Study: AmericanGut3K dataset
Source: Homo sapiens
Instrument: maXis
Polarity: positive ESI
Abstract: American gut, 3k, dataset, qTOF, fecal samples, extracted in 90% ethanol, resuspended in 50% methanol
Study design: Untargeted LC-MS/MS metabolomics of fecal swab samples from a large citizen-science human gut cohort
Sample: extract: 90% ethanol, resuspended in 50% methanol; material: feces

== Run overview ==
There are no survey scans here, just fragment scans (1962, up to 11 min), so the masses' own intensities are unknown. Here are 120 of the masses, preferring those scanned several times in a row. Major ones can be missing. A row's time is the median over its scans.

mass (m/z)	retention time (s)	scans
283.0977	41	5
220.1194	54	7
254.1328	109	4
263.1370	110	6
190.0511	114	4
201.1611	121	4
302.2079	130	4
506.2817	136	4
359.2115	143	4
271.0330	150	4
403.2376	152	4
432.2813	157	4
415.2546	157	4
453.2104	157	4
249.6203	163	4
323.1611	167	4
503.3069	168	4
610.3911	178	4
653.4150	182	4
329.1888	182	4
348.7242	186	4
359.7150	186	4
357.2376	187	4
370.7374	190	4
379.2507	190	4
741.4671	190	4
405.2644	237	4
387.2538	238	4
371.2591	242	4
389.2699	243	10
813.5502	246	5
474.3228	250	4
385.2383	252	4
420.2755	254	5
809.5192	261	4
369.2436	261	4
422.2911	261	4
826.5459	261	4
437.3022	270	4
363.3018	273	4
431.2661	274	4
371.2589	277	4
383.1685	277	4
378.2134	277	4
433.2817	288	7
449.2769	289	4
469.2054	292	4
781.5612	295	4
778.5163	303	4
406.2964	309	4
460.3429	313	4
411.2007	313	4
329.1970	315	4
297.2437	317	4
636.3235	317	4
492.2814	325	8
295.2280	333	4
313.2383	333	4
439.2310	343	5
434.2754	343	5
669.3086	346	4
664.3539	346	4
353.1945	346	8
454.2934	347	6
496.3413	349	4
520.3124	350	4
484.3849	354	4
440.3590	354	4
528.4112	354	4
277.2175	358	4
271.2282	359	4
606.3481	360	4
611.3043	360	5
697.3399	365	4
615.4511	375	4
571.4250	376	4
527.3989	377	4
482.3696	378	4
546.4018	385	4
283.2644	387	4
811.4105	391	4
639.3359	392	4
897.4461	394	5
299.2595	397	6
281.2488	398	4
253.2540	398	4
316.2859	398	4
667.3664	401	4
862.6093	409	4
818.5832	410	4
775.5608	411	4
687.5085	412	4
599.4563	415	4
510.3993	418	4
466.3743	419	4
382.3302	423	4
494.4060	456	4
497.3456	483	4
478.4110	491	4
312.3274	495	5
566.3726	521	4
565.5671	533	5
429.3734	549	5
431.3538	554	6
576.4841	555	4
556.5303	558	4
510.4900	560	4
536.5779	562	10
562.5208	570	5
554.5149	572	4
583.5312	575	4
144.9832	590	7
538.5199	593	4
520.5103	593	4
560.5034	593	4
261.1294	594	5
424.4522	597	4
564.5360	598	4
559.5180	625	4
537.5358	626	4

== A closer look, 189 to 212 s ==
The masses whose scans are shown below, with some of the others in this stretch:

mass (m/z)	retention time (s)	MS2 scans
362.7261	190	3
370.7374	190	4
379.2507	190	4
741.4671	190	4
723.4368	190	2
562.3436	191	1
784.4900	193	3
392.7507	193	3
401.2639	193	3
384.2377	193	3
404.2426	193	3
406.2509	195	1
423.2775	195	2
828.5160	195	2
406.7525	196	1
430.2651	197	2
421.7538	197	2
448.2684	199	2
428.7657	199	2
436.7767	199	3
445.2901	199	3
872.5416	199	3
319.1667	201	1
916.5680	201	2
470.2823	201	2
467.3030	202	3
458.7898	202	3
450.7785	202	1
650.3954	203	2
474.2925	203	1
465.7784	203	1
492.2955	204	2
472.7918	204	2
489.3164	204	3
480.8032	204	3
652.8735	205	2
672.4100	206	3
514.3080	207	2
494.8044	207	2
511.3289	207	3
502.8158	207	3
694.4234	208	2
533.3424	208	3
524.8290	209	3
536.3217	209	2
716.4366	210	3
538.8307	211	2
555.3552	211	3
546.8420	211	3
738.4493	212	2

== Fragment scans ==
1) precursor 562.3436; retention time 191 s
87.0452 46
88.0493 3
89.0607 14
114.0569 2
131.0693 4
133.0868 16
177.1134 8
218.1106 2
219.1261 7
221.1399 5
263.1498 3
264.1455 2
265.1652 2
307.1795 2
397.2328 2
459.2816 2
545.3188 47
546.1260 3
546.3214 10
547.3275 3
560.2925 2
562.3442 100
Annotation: Ion C24H52NO13+, likely [M+NH4]+ of C24H48O13; structure open. Confidence 0.98.
Ranked candidates for C24H48O13 [M+NH4]+:
- CC(=O)OCCOCCOCCOCCOCCOCCOCCOCCOCCOCCOCCO (in silico) 21%
- something else 79%
Peaks:
- 87.0452: C4H7O2+
- 89.0607: C4H9O2+
- 177.1134: C8H17O4+
- 219.1261: C10H19O5+
- 221.1399: C10H21O5+
- 263.1498: C12H23O6+
- 264.1455: C11H22NO6+
- 265.1652: C12H25O6+
- 459.2816: C20H43O11+
- 545.3188: C24H49O13+ (NH3 lost)
- 562.3442: precursor

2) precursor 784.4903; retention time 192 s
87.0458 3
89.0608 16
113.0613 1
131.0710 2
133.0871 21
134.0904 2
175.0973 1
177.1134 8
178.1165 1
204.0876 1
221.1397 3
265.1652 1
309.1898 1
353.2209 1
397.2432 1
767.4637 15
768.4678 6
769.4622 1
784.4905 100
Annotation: The ion is C34H74NO18+. Confidence 0.93.
Peaks:
- 87.0458: C4H7O2+
- 89.0608: C4H9O2+
- 131.0710: C6H11O3+
- 177.1134: C8H17O4+
- 221.1397: C10H21O5+
- 265.1652: C12H25O6+
- 309.1898: C21H25O2+
- 767.4637: C34H71O18+ (NH3 lost)
- 784.4905: precursor

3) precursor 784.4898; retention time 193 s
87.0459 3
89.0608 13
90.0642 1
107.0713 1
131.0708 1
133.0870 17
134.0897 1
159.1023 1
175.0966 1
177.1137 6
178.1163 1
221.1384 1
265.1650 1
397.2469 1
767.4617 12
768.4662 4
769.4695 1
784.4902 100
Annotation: The ion is C34H74NO18+. Confidence 0.93. Class: Organooxygen compounds.
Peaks:
- 87.0459: C4H7O2+
- 89.0608: C4H9O2+
- 107.0713: C4H11O3+
- 175.0966: C8H15O4+
- 177.1137: C8H17O4+
- 221.1384: C10H21O5+
- 767.4617: C34H71O18+ (NH3 lost)
- 784.4902: precursor

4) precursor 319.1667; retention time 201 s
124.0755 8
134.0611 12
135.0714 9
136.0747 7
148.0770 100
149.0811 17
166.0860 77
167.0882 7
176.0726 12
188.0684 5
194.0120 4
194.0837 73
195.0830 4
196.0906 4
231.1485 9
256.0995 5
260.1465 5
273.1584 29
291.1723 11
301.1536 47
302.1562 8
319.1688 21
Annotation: Ion C17H23N2O4+, likely [M+H]+ of C17H22N2O4; structure open. Confidence 0.94.
Peaks:
- 124.0755: C7H10NO+
- 134.0611: C8H8NO+
- 148.0770: C9H10NO+
- 166.0860: C9H12NO2+
- 176.0726: C10H10NO2+
- 194.0837: C10H12NO3+
- 195.0830: C14H11O+
- 256.0995: C15H14NO3+
- 291.1723: C16H23N2O3+ (CO lost)
- 319.1688: precursor

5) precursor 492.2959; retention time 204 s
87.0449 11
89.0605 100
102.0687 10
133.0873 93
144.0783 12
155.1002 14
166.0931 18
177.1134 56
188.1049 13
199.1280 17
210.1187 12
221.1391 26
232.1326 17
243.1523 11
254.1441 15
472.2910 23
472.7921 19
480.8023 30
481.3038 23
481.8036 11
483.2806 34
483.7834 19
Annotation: Neutral losses: HF to 472.2910. Low-mass fragments fit 89.0605 C4H9O2+, 87.0449 C4H7O2+. No confident formula. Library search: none.

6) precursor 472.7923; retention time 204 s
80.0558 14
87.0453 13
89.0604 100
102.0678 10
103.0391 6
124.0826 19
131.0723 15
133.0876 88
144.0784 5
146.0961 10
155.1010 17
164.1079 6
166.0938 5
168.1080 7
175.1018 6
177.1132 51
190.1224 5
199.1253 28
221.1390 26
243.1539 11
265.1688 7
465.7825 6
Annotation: Low-mass fragments fit 103.0391 C4H7O3+, 89.0604 C4H9O2+, 87.0453 C4H7O2+. No confident formula. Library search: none.

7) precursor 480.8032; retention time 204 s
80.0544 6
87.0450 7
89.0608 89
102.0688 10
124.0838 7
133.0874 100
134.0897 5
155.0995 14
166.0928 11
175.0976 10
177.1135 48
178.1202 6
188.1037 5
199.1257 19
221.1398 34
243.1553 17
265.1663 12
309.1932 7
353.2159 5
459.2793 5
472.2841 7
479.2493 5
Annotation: Low-mass fragments fit 89.0608 C4H9O2+, 87.0450 C4H7O2+. No confident formula. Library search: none.

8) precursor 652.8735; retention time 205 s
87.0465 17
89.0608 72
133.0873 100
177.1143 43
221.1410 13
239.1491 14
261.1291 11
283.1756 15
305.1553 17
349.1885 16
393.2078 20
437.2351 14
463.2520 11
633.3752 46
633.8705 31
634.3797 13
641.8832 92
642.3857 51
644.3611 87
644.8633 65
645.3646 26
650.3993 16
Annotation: Low-mass fragments fit 89.0608 C4H9O2+. No confident formula. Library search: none.

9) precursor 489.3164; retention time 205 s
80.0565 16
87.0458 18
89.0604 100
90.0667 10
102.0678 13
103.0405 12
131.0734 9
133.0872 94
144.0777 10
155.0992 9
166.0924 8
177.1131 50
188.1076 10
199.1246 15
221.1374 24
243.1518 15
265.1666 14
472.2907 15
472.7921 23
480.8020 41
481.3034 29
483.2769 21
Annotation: Neutral losses: NH3 to 472.2907. Low-mass fragments fit 89.0604 C4H9O2+, 87.0458 C4H7O2+. Candidate ion formulas, none certain: C24H45N2O8+ 0.20. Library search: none.

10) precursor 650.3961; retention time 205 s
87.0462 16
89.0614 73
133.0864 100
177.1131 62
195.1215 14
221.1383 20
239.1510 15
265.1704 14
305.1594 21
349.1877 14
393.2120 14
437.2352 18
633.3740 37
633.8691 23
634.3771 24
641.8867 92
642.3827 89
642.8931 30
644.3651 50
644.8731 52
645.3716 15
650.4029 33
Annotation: Ion formula probably C28H60NO15+. This scan alone may not settle the call.

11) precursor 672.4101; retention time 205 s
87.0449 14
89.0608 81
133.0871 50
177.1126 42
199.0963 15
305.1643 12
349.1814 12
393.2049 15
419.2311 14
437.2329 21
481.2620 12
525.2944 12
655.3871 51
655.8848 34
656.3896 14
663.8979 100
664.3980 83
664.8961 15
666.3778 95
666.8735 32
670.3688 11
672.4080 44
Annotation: Neutral losses: NH3 to 655.3871. Low-mass fragments fit 89.0608 C4H9O2+, 87.0449 C4H7O2+. No confident formula. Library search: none.

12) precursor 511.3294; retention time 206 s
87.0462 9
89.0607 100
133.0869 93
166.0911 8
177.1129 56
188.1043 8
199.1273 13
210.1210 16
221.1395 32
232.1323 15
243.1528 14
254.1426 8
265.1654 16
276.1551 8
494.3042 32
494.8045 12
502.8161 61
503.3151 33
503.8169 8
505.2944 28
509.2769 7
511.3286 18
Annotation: Ion formula probably C28H47O8+. This scan alone may not settle the call. Confidence 0.81.
Peaks:
- 265.1654: C12H25O6+
- 511.3286: precursor

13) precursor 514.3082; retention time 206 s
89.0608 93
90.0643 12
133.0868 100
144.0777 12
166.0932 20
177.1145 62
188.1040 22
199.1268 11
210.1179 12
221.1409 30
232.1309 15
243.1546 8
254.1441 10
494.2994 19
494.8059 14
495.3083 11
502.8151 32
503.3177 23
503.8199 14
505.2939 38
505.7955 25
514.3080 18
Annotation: Low-mass fragments fit 89.0608 C4H9O2+. No confident formula. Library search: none.

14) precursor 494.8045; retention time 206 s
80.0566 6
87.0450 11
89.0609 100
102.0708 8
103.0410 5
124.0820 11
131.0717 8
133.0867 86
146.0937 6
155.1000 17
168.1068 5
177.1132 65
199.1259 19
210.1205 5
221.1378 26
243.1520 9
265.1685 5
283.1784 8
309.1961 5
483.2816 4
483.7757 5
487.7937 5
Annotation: Low-mass fragments fit 89.0609 C4H9O2+, 87.0450 C4H7O2+. No confident formula. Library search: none.

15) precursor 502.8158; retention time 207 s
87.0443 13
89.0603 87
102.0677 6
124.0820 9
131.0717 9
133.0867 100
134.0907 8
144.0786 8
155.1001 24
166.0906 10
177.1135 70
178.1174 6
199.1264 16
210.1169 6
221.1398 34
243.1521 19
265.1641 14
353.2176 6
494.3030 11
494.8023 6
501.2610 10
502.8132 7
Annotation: Low-mass fragments fit 89.0603 C4H9O2+, 87.0443 C4H7O2+. No confident formula. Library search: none.

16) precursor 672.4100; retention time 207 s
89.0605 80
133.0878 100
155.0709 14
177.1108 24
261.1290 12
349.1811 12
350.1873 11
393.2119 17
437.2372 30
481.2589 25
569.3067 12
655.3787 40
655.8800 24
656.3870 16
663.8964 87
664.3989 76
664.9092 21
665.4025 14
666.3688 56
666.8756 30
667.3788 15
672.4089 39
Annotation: Low-mass fragments fit 89.0605 C4H9O2+. No confident formula. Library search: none.

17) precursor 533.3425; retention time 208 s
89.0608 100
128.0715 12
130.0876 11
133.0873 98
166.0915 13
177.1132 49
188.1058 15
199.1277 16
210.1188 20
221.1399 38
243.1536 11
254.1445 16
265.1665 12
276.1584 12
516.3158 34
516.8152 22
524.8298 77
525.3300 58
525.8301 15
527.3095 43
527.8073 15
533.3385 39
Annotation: Neutral losses: NH3 to 516.3158. Low-mass fragments fit 89.0608 C4H9O2+. No confident formula. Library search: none.

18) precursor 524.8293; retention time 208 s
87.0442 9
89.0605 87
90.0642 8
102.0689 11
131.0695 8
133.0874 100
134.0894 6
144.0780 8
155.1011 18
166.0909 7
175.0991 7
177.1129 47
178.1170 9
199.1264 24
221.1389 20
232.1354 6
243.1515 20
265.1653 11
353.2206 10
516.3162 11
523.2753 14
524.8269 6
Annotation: Low-mass fragments fit 89.0605 C4H9O2+, 87.0442 C4H7O2+. No confident formula. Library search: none.

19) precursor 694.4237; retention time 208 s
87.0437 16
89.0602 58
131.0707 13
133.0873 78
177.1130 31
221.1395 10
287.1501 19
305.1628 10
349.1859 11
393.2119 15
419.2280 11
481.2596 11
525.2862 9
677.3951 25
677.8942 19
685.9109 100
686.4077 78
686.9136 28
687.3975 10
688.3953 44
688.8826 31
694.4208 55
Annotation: Ion formula probably C30H64NO16+. This scan alone may not settle the call. Some main peaks are unassigned, so the spectrum may be mixed.

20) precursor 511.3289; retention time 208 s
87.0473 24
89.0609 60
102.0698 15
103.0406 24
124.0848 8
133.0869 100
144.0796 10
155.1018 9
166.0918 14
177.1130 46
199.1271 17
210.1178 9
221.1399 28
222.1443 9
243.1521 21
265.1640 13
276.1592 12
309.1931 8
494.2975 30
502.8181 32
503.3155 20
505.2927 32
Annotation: Ion formula probably C28H47O8+. This scan alone may not settle the call. Confidence 0.81.
Peaks:
- 103.0406: C4H7O3+
- 265.1640: C12H25O6+
- 309.1931: C14H29O7+

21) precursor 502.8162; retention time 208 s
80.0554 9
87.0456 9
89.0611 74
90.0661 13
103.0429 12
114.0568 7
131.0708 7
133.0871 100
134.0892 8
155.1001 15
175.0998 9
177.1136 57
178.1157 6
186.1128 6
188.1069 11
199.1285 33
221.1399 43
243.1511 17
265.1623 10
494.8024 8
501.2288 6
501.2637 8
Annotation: Low-mass fragments fit 114.0568 C5H8NO2+, 89.0611 C4H9O2+, 87.0456 C4H7O2+. No confident formula. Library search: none.

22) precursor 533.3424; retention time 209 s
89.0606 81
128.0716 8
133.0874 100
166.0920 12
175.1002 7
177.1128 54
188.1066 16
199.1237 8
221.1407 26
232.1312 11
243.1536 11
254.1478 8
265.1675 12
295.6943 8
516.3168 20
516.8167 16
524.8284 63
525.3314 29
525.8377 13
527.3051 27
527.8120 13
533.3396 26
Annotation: Neutral losses: NH3 to 516.3168. Low-mass fragments fit 89.0606 C4H9O2+. No confident formula. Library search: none.

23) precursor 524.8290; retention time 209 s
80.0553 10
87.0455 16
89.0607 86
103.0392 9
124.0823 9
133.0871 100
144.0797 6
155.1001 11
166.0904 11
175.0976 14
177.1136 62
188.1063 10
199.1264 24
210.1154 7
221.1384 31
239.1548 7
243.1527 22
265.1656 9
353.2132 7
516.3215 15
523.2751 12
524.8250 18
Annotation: Low-mass fragments fit 103.0392 C4H7O3+, 89.0607 C4H9O2+, 87.0455 C4H7O2+. No confident formula. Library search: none.

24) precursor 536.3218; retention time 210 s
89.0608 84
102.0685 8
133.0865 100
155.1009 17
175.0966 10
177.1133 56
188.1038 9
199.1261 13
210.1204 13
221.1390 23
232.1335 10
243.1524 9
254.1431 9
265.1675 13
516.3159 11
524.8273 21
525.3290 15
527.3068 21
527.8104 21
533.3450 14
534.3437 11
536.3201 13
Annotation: Neutral losses: HF to 516.3159. Low-mass fragments fit 89.0608 C4H9O2+. No confident formula. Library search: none.

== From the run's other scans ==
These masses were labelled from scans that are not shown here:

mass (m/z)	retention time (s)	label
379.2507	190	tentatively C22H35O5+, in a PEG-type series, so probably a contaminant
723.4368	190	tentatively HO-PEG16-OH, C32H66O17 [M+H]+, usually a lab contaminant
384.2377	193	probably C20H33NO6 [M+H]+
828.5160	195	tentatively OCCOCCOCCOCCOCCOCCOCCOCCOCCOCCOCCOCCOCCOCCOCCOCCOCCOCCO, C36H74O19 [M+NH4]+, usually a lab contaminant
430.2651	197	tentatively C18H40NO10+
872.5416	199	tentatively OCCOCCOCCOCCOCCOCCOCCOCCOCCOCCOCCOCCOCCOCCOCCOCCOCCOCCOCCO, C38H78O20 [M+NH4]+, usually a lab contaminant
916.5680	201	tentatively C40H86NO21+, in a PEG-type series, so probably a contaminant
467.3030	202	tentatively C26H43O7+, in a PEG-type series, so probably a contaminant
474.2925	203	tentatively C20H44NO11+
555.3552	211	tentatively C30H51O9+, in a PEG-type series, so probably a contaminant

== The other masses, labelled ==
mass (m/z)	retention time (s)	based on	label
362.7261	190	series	probably an ethoxylated polymer, one of a series with steps of C2H4O
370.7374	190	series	probably an ethoxylated polymer, one of a series with steps of C2H4O
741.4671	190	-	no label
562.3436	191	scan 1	probably C24H48O13 [M+NH4]+
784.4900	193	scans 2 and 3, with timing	C34H74NO18+, though it may just be [2M+NH4]+ of the molecule that gives 384.2377 (C20H33NO6)
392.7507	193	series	probably an ethoxylated polymer, one of a series with steps of C2H4O
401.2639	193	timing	probably [M+NH4]+ of the molecule that gives 384.2377 (C20H33NO6)
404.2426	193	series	probably an ethoxylated polymer, one of a series with steps of C2H4O
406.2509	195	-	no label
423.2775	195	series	probably an ethoxylated polymer, one of a series with steps of C2H4O
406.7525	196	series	probably an ethoxylated polymer, one of a series with steps of C2H4O
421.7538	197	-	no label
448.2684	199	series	probably an ethoxylated polymer, one of a series with steps of C2H4O
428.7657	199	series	probably an ethoxylated polymer, one of a series with steps of C2H4O
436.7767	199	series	probably an ethoxylated polymer, one of a series with steps of C2H4O
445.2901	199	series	probably an ethoxylated polymer, one of a series with steps of C2H4O
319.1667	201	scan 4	probably C17H22N2O4 [M+H]+
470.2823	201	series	probably an ethoxylated polymer, one of a series with steps of C2H4O
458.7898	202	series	probably an ethoxylated polymer, one of a series with steps of C2H4O
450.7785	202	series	probably an ethoxylated polymer, one of a series with steps of C2H4O
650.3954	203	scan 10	tentatively C28H60NO15+, in a PEG-type series, so probably a contaminant
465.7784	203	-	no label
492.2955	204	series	probably an ethoxylated polymer, one of a series with steps of C2H4O
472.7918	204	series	probably an ethoxylated polymer, one of a series with steps of C2H4O
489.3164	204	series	probably an ethoxylated polymer, one of a series with steps of C2H4O
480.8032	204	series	probably an ethoxylated polymer, one of a series with steps of C2H4O
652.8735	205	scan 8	no label
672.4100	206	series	probably an ethoxylated polymer, one of a series with steps of C2H4O
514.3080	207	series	probably an ethoxylated polymer, one of a series with steps of C2H4O
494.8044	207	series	probably an ethoxylated polymer, one of a series with steps of C2H4O
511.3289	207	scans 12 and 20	tentatively C28H47O8+, in a PEG-type series, so probably a contaminant
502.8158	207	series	probably an ethoxylated polymer, one of a series with steps of C2H4O
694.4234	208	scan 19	tentatively C30H64NO16+ (the spectrum may be mixed), in a PEG-type series, so probably a contaminant
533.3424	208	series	probably an ethoxylated polymer, one of a series with steps of C2H4O
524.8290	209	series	probably an ethoxylated polymer, one of a series with steps of C2H4O
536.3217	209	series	probably an ethoxylated polymer, one of a series with steps of C2H4O
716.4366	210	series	probably an ethoxylated polymer, one of a series with steps of C2H4O
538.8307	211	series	probably an ethoxylated polymer, one of a series with steps of C2H4O
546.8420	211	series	probably an ethoxylated polymer, one of a series with steps of C2H4O
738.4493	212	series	probably an ethoxylated polymer, one of a series with steps of C2H4O

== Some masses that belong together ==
- At 193 s, 2 masses probably come from one molecule, C20H33NO6: 384.2377 [M+H]+ and 401.2639 [M+NH4]+.